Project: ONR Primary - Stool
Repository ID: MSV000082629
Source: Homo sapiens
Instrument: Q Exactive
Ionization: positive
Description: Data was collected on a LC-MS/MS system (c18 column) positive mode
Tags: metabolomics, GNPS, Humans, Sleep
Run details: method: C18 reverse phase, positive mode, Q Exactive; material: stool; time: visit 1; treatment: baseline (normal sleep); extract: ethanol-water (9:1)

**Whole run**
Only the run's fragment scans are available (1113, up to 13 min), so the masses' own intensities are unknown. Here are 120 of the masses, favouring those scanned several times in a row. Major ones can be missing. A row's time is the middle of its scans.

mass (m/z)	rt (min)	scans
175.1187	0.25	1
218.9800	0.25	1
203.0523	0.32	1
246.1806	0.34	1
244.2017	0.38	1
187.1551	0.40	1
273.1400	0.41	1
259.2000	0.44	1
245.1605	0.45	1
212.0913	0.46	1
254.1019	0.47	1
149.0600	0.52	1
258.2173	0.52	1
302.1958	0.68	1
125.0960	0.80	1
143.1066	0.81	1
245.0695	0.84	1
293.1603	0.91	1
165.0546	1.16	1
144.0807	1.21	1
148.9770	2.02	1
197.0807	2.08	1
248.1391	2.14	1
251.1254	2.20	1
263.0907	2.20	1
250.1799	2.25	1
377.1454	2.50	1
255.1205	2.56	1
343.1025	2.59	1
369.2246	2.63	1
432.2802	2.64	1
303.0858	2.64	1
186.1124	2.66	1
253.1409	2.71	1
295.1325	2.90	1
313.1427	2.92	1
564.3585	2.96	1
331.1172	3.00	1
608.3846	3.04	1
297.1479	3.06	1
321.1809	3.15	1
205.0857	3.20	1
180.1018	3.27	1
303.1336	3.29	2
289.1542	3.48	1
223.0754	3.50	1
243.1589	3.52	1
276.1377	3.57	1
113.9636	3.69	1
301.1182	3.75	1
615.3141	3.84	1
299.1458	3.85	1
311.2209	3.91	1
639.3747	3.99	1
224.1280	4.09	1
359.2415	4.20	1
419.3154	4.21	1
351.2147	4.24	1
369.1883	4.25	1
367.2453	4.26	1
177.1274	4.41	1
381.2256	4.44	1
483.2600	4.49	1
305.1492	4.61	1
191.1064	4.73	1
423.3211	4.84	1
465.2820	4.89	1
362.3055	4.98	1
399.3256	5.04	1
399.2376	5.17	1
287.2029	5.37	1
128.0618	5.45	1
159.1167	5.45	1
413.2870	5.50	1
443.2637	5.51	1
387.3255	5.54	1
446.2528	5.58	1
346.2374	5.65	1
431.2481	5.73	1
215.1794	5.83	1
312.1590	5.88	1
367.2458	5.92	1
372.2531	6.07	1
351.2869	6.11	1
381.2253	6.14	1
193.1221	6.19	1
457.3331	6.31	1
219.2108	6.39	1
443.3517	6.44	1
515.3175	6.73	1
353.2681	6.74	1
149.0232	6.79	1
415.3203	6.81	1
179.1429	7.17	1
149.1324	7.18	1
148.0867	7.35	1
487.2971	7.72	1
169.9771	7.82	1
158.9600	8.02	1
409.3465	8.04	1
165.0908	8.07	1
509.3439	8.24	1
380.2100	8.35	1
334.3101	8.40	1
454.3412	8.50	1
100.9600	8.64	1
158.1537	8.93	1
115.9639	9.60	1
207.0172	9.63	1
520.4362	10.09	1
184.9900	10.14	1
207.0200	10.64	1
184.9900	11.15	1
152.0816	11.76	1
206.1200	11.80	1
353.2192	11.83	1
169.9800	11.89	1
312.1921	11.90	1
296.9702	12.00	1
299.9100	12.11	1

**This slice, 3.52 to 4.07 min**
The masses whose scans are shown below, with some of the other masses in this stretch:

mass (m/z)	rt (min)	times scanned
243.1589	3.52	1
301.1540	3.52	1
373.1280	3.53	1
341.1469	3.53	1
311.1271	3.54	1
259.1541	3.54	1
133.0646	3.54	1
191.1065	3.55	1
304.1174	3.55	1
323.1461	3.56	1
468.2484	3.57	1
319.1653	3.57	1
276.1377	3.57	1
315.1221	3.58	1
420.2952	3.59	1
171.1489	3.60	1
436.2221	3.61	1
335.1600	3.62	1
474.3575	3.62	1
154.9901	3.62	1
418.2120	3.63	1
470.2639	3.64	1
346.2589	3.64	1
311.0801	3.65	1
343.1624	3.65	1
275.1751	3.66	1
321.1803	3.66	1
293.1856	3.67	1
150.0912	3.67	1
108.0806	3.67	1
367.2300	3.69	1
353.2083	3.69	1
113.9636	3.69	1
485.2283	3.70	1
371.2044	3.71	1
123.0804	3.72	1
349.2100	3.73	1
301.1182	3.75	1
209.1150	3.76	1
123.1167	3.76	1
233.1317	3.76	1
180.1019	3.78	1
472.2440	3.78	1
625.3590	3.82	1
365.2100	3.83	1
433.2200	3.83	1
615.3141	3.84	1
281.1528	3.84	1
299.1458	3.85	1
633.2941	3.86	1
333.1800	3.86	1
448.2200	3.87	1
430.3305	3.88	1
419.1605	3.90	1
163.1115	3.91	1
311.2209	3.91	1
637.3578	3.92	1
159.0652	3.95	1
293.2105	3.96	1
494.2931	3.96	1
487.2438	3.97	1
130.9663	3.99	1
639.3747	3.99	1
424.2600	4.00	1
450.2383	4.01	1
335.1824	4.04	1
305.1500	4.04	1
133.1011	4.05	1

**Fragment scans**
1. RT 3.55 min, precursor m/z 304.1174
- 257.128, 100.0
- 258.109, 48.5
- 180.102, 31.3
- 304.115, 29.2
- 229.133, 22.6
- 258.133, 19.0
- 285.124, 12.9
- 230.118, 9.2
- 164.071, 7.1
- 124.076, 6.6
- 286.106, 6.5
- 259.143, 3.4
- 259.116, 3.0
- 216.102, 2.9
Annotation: Best ion formula, uncertain: C16H18NO5+. Another ion of the same compound would help confirm this. Much of the strong signal is not assigned to this ion.

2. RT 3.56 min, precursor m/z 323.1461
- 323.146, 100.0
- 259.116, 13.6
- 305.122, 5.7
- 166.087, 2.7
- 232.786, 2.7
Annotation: Best ion formula, uncertain: C15H24NaO6+. Another ion of the same compound would help confirm this. (p = 0.86).
Annotated peaks:
259.116 = C10H20NaO6+ loss of C5H4
323.146 = C15H24NaO6+ (precursor)

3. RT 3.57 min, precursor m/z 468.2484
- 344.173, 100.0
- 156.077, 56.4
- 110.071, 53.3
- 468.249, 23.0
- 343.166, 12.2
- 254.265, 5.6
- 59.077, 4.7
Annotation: Formula candidates: C26H34N3O5+ 0.68. If right, neutral C26H33N3O5, [M+H]+. Under C26H34N3O5+: assigned product ions: 343.166 C19H23N2O4+, 156.077 C6H10N3O2+, 110.071 C5H8N3+.

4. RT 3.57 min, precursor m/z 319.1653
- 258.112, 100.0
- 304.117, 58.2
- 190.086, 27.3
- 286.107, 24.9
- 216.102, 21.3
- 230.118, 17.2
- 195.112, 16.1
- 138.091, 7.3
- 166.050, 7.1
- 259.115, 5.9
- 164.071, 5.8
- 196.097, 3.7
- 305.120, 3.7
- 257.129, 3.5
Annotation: Likely formula C17H22N2O4 ([M+H]+, ion C17H23N2O4+). A better scan would help confirm this. (p = 0.79).
Annotated peaks:
138.091 = C8H12NO+
164.071 = C9H10NO2+
166.050 = C8H8NO3+
190.086 = C11H12NO2+
195.112 = C10H15N2O2+
216.102 = C13H14NO2+
230.118 = C14H16NO2+ loss of C3H7NO2
258.112 = C15H16NO3+ loss of C2H7NO

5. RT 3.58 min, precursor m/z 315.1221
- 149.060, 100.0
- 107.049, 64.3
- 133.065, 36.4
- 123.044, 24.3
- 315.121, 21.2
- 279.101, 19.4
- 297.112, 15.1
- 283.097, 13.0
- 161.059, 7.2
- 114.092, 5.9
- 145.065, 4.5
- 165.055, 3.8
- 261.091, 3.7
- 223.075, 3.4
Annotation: Likely formula C18H18O5 ([M+H]+, ion C18H19O5+). (p = 0.98).
Possible structures for C18H18O5 [M+H]+ (probability):
23% 4-Hydroxyenterolactone, O=C1OCC(Cc2cccc(O)c2)C1Cc1ccc(O)c(O)c1
20% 4'-Hydroxyenterolactone, O=C1OCC(Cc2ccc(O)c(O)c2)C1Cc1cccc(O)c1
6% 5-Hydroxyenterolactone, O=C1OCC(Cc2cccc(O)c2)C1Cc1cc(O)cc(O)c1
5% 2'-Hydroxyenterolactone, O=C1OCC(Cc2cccc(O)c2O)C1Cc1cccc(O)c1
46% other
Annotated peaks:
107.049 = C7H7O+
123.044 = C7H7O2+
133.065 = C9H9O+
145.065 = C10H9O+
149.060 = C9H9O2+
161.059 = C10H9O2+
279.101 = C18H15O3+ loss of 2 H2O
283.097 = C17H15O4+ loss of CH4O
297.112 = C18H17O4+ loss of H2O
315.121 = C18H19O5+ (precursor)

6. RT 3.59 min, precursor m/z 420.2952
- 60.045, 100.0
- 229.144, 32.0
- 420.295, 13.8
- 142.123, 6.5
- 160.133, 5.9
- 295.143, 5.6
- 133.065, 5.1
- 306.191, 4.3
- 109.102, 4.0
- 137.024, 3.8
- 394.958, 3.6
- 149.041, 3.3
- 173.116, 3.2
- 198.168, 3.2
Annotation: Formula candidates: C21H42NO7+ 0.87. Under C21H42NO7+: peaks explained: 306.191 C14H28NO6+, 229.144 C12H21O4+, 160.133 C8H18NO2+, 133.065 C9H9O+.

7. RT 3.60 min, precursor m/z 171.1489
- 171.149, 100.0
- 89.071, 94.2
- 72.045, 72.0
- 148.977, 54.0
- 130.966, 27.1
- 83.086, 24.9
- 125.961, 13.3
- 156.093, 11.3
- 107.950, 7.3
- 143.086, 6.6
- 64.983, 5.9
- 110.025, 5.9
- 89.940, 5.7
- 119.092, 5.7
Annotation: [M+H]+ of C9H18N2O; best candidate, uncertain: 3-Cyclohexyl-1,1-dimethylurea, CN(C)C(=O)NC1CCCCC1. (p = 0.58).
Possible structures for C9H18N2O [M+H]+ (probability):
58% 3-Cyclohexyl-1,1-dimethylurea, CN(C)C(=O)NC1CCCCC1
42% other
Annotated peaks:
72.045 = C3H6NO+ loss of C6H13N
83.086 = C6H11+ loss of C3H8N2O
89.071 = C3H9N2O+ loss of C6H10
171.149 = C9H19N2O+ (precursor)

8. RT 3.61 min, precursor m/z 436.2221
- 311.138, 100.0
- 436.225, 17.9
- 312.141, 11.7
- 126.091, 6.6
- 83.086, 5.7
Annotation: Formula candidates: C25H30N3O4+ 0.80. If right, neutral C25H29N3O4, [M+H]+. Under C25H30N3O4+: fragments: 311.138 C18H19N2O3+, 126.091 C7H12NO+, 83.086 C6H11+.

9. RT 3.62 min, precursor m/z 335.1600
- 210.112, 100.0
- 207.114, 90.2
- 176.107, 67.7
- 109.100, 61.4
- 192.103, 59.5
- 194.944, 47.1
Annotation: Likely formula C17H22N2O5 ([M+H]+, ion C17H23N2O5+). A better scan would help confirm this. (p = 0.77).
Annotated peaks:
176.107 = C11H14NO+
192.103 = C11H14NO2+
210.112 = C11H16NO3+

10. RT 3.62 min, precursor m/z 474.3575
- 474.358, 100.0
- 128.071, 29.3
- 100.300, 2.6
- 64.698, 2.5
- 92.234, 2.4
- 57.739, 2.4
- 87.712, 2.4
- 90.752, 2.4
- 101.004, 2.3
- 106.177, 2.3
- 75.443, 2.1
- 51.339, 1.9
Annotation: Best ion formula, uncertain: C29H48NO4+. A better scan would help confirm this. (p = 0.88).
Annotated peaks:
128.071 = C6H10NO2+
474.358 = C29H48NO4+ (precursor)

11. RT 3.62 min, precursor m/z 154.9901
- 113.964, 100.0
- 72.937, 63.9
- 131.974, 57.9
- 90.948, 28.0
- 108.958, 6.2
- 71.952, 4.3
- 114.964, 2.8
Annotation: Reads as inorganic or metal-containing ion. (p = 0.80)

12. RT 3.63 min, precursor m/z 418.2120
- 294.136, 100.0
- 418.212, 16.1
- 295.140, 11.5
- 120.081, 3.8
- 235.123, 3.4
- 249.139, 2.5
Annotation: Formula candidates: C25H28N3O3+ 0.81. If right, neutral C25H27N3O3, [M+H]+.

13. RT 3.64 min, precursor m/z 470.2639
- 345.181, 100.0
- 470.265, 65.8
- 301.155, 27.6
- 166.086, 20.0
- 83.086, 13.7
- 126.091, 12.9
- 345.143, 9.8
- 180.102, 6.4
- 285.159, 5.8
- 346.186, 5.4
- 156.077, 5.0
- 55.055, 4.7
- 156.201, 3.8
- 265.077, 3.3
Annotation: Best ion formula, uncertain: C26H36N3O5+. Possibly formed in the source. (p = 0.59).
Annotated peaks:
55.055 = C4H7+
83.086 = C6H11+
126.091 = C7H12NO+
156.077 = C6H10N3O2+
166.086 = C9H12NO2+
180.102 = C10H14NO2+
285.159 = C17H21N2O2+
301.155 = C17H21N2O3+
345.181 = C19H25N2O4+
470.265 = C26H36N3O5+ (precursor)

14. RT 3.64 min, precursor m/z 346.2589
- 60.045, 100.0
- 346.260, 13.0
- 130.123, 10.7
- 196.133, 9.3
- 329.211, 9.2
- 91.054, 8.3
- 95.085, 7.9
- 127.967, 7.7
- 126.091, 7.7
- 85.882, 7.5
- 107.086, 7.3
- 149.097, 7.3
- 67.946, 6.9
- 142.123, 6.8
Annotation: Likely formula C18H35NO5 ([M+H]+, ion C18H36NO5+). A better scan would help confirm this. (p = 0.74).
Annotated peaks:
60.045 = C2H6NO+
91.054 = C7H7+
95.085 = C7H11+
107.086 = C8H11+
126.091 = C7H12NO+
130.123 = C7H16NO+
142.123 = C8H16NO+
149.097 = C10H13O+
346.260 = C18H36NO5+ (precursor)

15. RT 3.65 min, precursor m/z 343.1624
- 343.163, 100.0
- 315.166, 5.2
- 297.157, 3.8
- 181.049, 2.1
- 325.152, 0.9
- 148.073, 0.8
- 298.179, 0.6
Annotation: Best ion formula, uncertain: C17H24N2NaO4+. Another ion of the same compound would help confirm this. (p = 0.71).
Annotated peaks:
148.073 = C7H11NNaO+
181.049 = C9H9O4+
297.157 = C16H22N2NaO2+ loss of CH2O2
325.152 = C17H22N2NaO3+ loss of H2O
343.163 = C17H24N2NaO4+ (precursor)

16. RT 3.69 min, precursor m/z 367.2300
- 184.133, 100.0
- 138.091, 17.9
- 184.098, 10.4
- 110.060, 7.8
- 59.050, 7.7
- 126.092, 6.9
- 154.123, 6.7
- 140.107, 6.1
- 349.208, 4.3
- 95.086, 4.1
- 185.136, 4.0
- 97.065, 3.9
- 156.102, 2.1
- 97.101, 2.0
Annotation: Small ions: 154.123 C9H16NO+, 140.107 C8H14NO+, 138.091 C8H12NO+, 126.092 C7H12NO+, 110.060 C6H8NO+, 59.050 C3H7O+.

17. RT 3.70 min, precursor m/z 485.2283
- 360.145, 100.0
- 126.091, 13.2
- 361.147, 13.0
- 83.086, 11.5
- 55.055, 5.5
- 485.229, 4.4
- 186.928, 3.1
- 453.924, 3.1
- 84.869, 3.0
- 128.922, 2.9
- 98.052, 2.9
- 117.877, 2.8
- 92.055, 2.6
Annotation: Small ions: 126.091 C7H12NO+, 83.086 C6H11+, 55.055 C4H7+.

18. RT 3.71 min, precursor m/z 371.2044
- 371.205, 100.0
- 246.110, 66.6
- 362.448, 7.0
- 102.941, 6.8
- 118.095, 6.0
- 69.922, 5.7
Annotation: Formula candidates: C18H26F3N4O+ 0.99. If right, neutral C18H25F3N4O, [M+H]+.

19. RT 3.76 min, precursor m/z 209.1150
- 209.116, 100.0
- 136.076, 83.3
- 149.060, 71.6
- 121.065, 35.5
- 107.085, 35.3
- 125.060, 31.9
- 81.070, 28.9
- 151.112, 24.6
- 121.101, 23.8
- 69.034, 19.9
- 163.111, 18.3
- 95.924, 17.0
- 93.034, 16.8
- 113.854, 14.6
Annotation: Small ions: 163.111 C11H15O+, 136.076 C8H10NO+, 81.070 C6H9+, 69.034 C4H5O+.

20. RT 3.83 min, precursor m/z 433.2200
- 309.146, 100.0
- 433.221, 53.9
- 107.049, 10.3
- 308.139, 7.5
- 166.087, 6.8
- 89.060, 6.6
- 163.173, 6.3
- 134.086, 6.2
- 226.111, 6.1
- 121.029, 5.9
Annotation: Best ion formula, uncertain: C22H34NaO7+. Another ion of the same compound would help confirm this.

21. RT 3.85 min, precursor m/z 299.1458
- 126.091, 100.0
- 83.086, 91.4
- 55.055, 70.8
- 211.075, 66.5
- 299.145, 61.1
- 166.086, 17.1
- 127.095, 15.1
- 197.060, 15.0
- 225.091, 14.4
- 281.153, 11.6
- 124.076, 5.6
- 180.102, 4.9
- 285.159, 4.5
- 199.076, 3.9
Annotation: Small ions: 124.076 C7H10NO+, 83.086 C6H11+, 55.055 C4H7+.

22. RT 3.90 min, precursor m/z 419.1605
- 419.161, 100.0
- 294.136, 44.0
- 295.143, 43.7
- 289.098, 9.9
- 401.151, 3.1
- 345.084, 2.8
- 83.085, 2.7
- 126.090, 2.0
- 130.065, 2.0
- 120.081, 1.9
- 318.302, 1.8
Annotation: Small ions: 83.085 C6H11+. Formula candidates: C22H25ClN4NaO+ 0.11.

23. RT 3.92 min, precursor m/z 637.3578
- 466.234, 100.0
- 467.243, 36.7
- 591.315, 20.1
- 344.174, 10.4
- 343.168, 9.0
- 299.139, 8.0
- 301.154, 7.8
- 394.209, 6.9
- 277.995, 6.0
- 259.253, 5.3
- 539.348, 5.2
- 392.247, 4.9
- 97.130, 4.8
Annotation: Best ion formula, uncertain: C35H49N4O7+. (p = 0.69).
Annotated peaks:
299.139 = C17H19N2O3+
301.154 = C17H21N2O3+
344.174 = C19H24N2O4+•
466.234 = C26H32N3O5+
467.243 = C28H35O6+
539.348 = C32H47N2O5+ loss of C3H2N2O2

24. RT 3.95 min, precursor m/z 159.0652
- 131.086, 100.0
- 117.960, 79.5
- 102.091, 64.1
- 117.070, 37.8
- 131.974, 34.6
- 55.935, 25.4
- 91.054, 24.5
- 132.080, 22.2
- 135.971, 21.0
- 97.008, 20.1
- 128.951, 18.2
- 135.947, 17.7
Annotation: Small ions: 91.054 C7H7+.

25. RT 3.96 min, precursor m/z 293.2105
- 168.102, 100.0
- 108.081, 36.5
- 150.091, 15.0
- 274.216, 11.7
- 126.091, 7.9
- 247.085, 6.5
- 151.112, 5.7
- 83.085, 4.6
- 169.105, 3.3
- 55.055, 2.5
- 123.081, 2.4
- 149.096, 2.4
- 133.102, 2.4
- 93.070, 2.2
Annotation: Ion formula C18H29O3+; adduct and structure open. A better scan would help confirm this. Much of the strong signal is not assigned to this ion.

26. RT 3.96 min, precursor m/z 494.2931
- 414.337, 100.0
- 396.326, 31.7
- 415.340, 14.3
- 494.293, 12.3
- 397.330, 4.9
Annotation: Likely formula C27H43NO5S ([M+H]+, ion C27H44NO5S+). (p = 0.81).
Annotated peaks:
396.326 = C27H42NO+ loss of H2O4S
414.337 = C27H44NO2+ loss of SO3
494.293 = C27H44NO5S+ (precursor)

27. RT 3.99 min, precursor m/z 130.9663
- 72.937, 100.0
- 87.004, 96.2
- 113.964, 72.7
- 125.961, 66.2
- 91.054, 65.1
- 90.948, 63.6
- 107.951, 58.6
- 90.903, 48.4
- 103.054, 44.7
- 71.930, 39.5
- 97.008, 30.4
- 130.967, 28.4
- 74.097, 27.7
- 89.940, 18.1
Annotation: Reads as inorganic or metal-containing ion. (p = 0.80)

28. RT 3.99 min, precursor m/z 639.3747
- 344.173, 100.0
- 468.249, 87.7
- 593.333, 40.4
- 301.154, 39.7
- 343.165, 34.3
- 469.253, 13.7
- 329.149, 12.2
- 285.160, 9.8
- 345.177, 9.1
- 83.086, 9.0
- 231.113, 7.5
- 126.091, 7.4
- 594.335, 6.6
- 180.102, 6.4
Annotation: Best ion formula, uncertain: C35H51N4O7+. (p = 0.77).
Annotated peaks:
83.086 = C6H11+
126.091 = C7H12NO+
180.102 = C10H14NO2+
231.113 = C13H15N2O2+
285.160 = C17H21N2O2+
301.154 = C17H21N2O3+
329.149 = C18H21N2O4+
343.165 = C19H23N2O4+
344.173 = C19H24N2O4+•
468.249 = C26H34N3O5+
593.333 = C33H45N4O6+ loss of C2H6O

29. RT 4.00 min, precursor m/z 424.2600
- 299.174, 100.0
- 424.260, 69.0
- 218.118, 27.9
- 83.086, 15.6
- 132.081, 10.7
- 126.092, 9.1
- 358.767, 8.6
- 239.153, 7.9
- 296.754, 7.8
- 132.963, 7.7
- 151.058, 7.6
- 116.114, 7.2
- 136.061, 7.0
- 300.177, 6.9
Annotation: Best ion formula, uncertain: C25H34N3O3+.

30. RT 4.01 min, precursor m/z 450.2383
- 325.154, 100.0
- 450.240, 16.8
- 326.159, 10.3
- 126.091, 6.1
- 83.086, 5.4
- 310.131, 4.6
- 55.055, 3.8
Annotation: Best ion formula, uncertain: C26H32N3O4+. (p = 0.57).
Annotated peaks:
83.086 = C6H11+
126.091 = C7H12NO+
325.154 = C19H21N2O3+
450.240 = C26H32N3O4+ (precursor)

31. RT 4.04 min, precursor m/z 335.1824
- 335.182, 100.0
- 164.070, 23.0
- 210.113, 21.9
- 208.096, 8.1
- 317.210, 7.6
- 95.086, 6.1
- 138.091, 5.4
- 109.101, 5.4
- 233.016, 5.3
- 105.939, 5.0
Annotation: Best ion formula, uncertain: C17H28NaO5+. Another ion of the same compound would help confirm this.

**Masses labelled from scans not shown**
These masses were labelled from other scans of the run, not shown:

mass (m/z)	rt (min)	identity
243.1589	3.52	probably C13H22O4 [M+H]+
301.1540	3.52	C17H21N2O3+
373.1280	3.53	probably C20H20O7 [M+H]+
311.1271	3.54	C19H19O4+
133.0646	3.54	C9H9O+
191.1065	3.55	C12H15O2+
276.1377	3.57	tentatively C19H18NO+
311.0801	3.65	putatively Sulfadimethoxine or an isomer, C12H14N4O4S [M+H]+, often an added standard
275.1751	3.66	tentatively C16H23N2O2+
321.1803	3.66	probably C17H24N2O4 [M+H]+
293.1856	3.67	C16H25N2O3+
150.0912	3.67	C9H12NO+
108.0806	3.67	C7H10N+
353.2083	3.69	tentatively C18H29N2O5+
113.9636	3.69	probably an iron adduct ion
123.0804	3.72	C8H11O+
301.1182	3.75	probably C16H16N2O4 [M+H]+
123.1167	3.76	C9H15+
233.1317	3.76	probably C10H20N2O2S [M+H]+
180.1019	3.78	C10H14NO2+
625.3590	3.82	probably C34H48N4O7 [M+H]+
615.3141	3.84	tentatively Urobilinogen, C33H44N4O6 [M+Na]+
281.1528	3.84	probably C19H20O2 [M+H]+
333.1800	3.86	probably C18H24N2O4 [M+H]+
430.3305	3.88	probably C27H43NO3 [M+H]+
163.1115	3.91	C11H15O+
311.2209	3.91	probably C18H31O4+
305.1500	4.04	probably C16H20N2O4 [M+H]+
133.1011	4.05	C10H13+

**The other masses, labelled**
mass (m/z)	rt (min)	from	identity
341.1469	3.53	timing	probably [M+Na]+ of the molecule that gives 319.1653 (C17H22N2O4)
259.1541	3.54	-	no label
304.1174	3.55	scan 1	tentatively C16H18NO5+ (the spectrum may be mixed)
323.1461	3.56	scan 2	tentatively C15H24NaO6+
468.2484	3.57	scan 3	no label
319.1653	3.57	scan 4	probably C17H22N2O4 [M+H]+
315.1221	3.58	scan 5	probably C18H18O5 [M+H]+
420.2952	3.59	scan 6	no label
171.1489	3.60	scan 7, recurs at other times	tentatively 3-Cyclohexyl-1,1-dimethylurea, C9H18N2O [M+H]+ (perhaps background, or a peak's tail)
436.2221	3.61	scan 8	no label
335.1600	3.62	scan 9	probably C17H22N2O5 [M+H]+
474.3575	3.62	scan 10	tentatively C29H48NO4+
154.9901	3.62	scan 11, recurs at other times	probably an inorganic or metal-containing ion (perhaps background, or a peak's tail)
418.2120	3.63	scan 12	no label
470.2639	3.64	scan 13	tentatively C26H36N3O5+
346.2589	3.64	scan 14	probably C18H35NO5 [M+H]+
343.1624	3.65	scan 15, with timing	probably [M+Na]+ of the molecule that gives 321.1803 (C17H24N2O4)
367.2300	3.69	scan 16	no label
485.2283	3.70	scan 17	no label
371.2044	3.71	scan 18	no label
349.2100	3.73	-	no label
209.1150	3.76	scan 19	no label
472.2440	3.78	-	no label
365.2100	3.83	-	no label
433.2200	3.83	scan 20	tentatively C22H34NaO7+
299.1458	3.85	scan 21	no label
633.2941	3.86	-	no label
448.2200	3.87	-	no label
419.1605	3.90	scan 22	no label
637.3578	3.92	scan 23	tentatively C35H49N4O7+
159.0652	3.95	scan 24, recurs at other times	no label (perhaps background, or a peak's tail)
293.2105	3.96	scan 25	probably C18H29O3+ (the spectrum may be mixed)
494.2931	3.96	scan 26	probably C27H43NO5S [M+H]+
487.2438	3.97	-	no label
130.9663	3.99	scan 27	probably an inorganic or metal-containing ion
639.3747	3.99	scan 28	tentatively C35H51N4O7+
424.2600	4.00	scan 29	tentatively C25H34N3O3+
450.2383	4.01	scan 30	tentatively C26H32N3O4+
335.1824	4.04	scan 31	tentatively C17H28NaO5+

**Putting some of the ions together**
- At 3.57 min, 2 masses probably come from one molecule, C17H22N2O4: 319.1653 [M+H]+ and 341.1469 [M+Na]+.
- At 3.66 min, 2 masses probably come from one molecule, C17H24N2O4: 321.1803 [M+H]+ and 343.1624 [M+Na]+.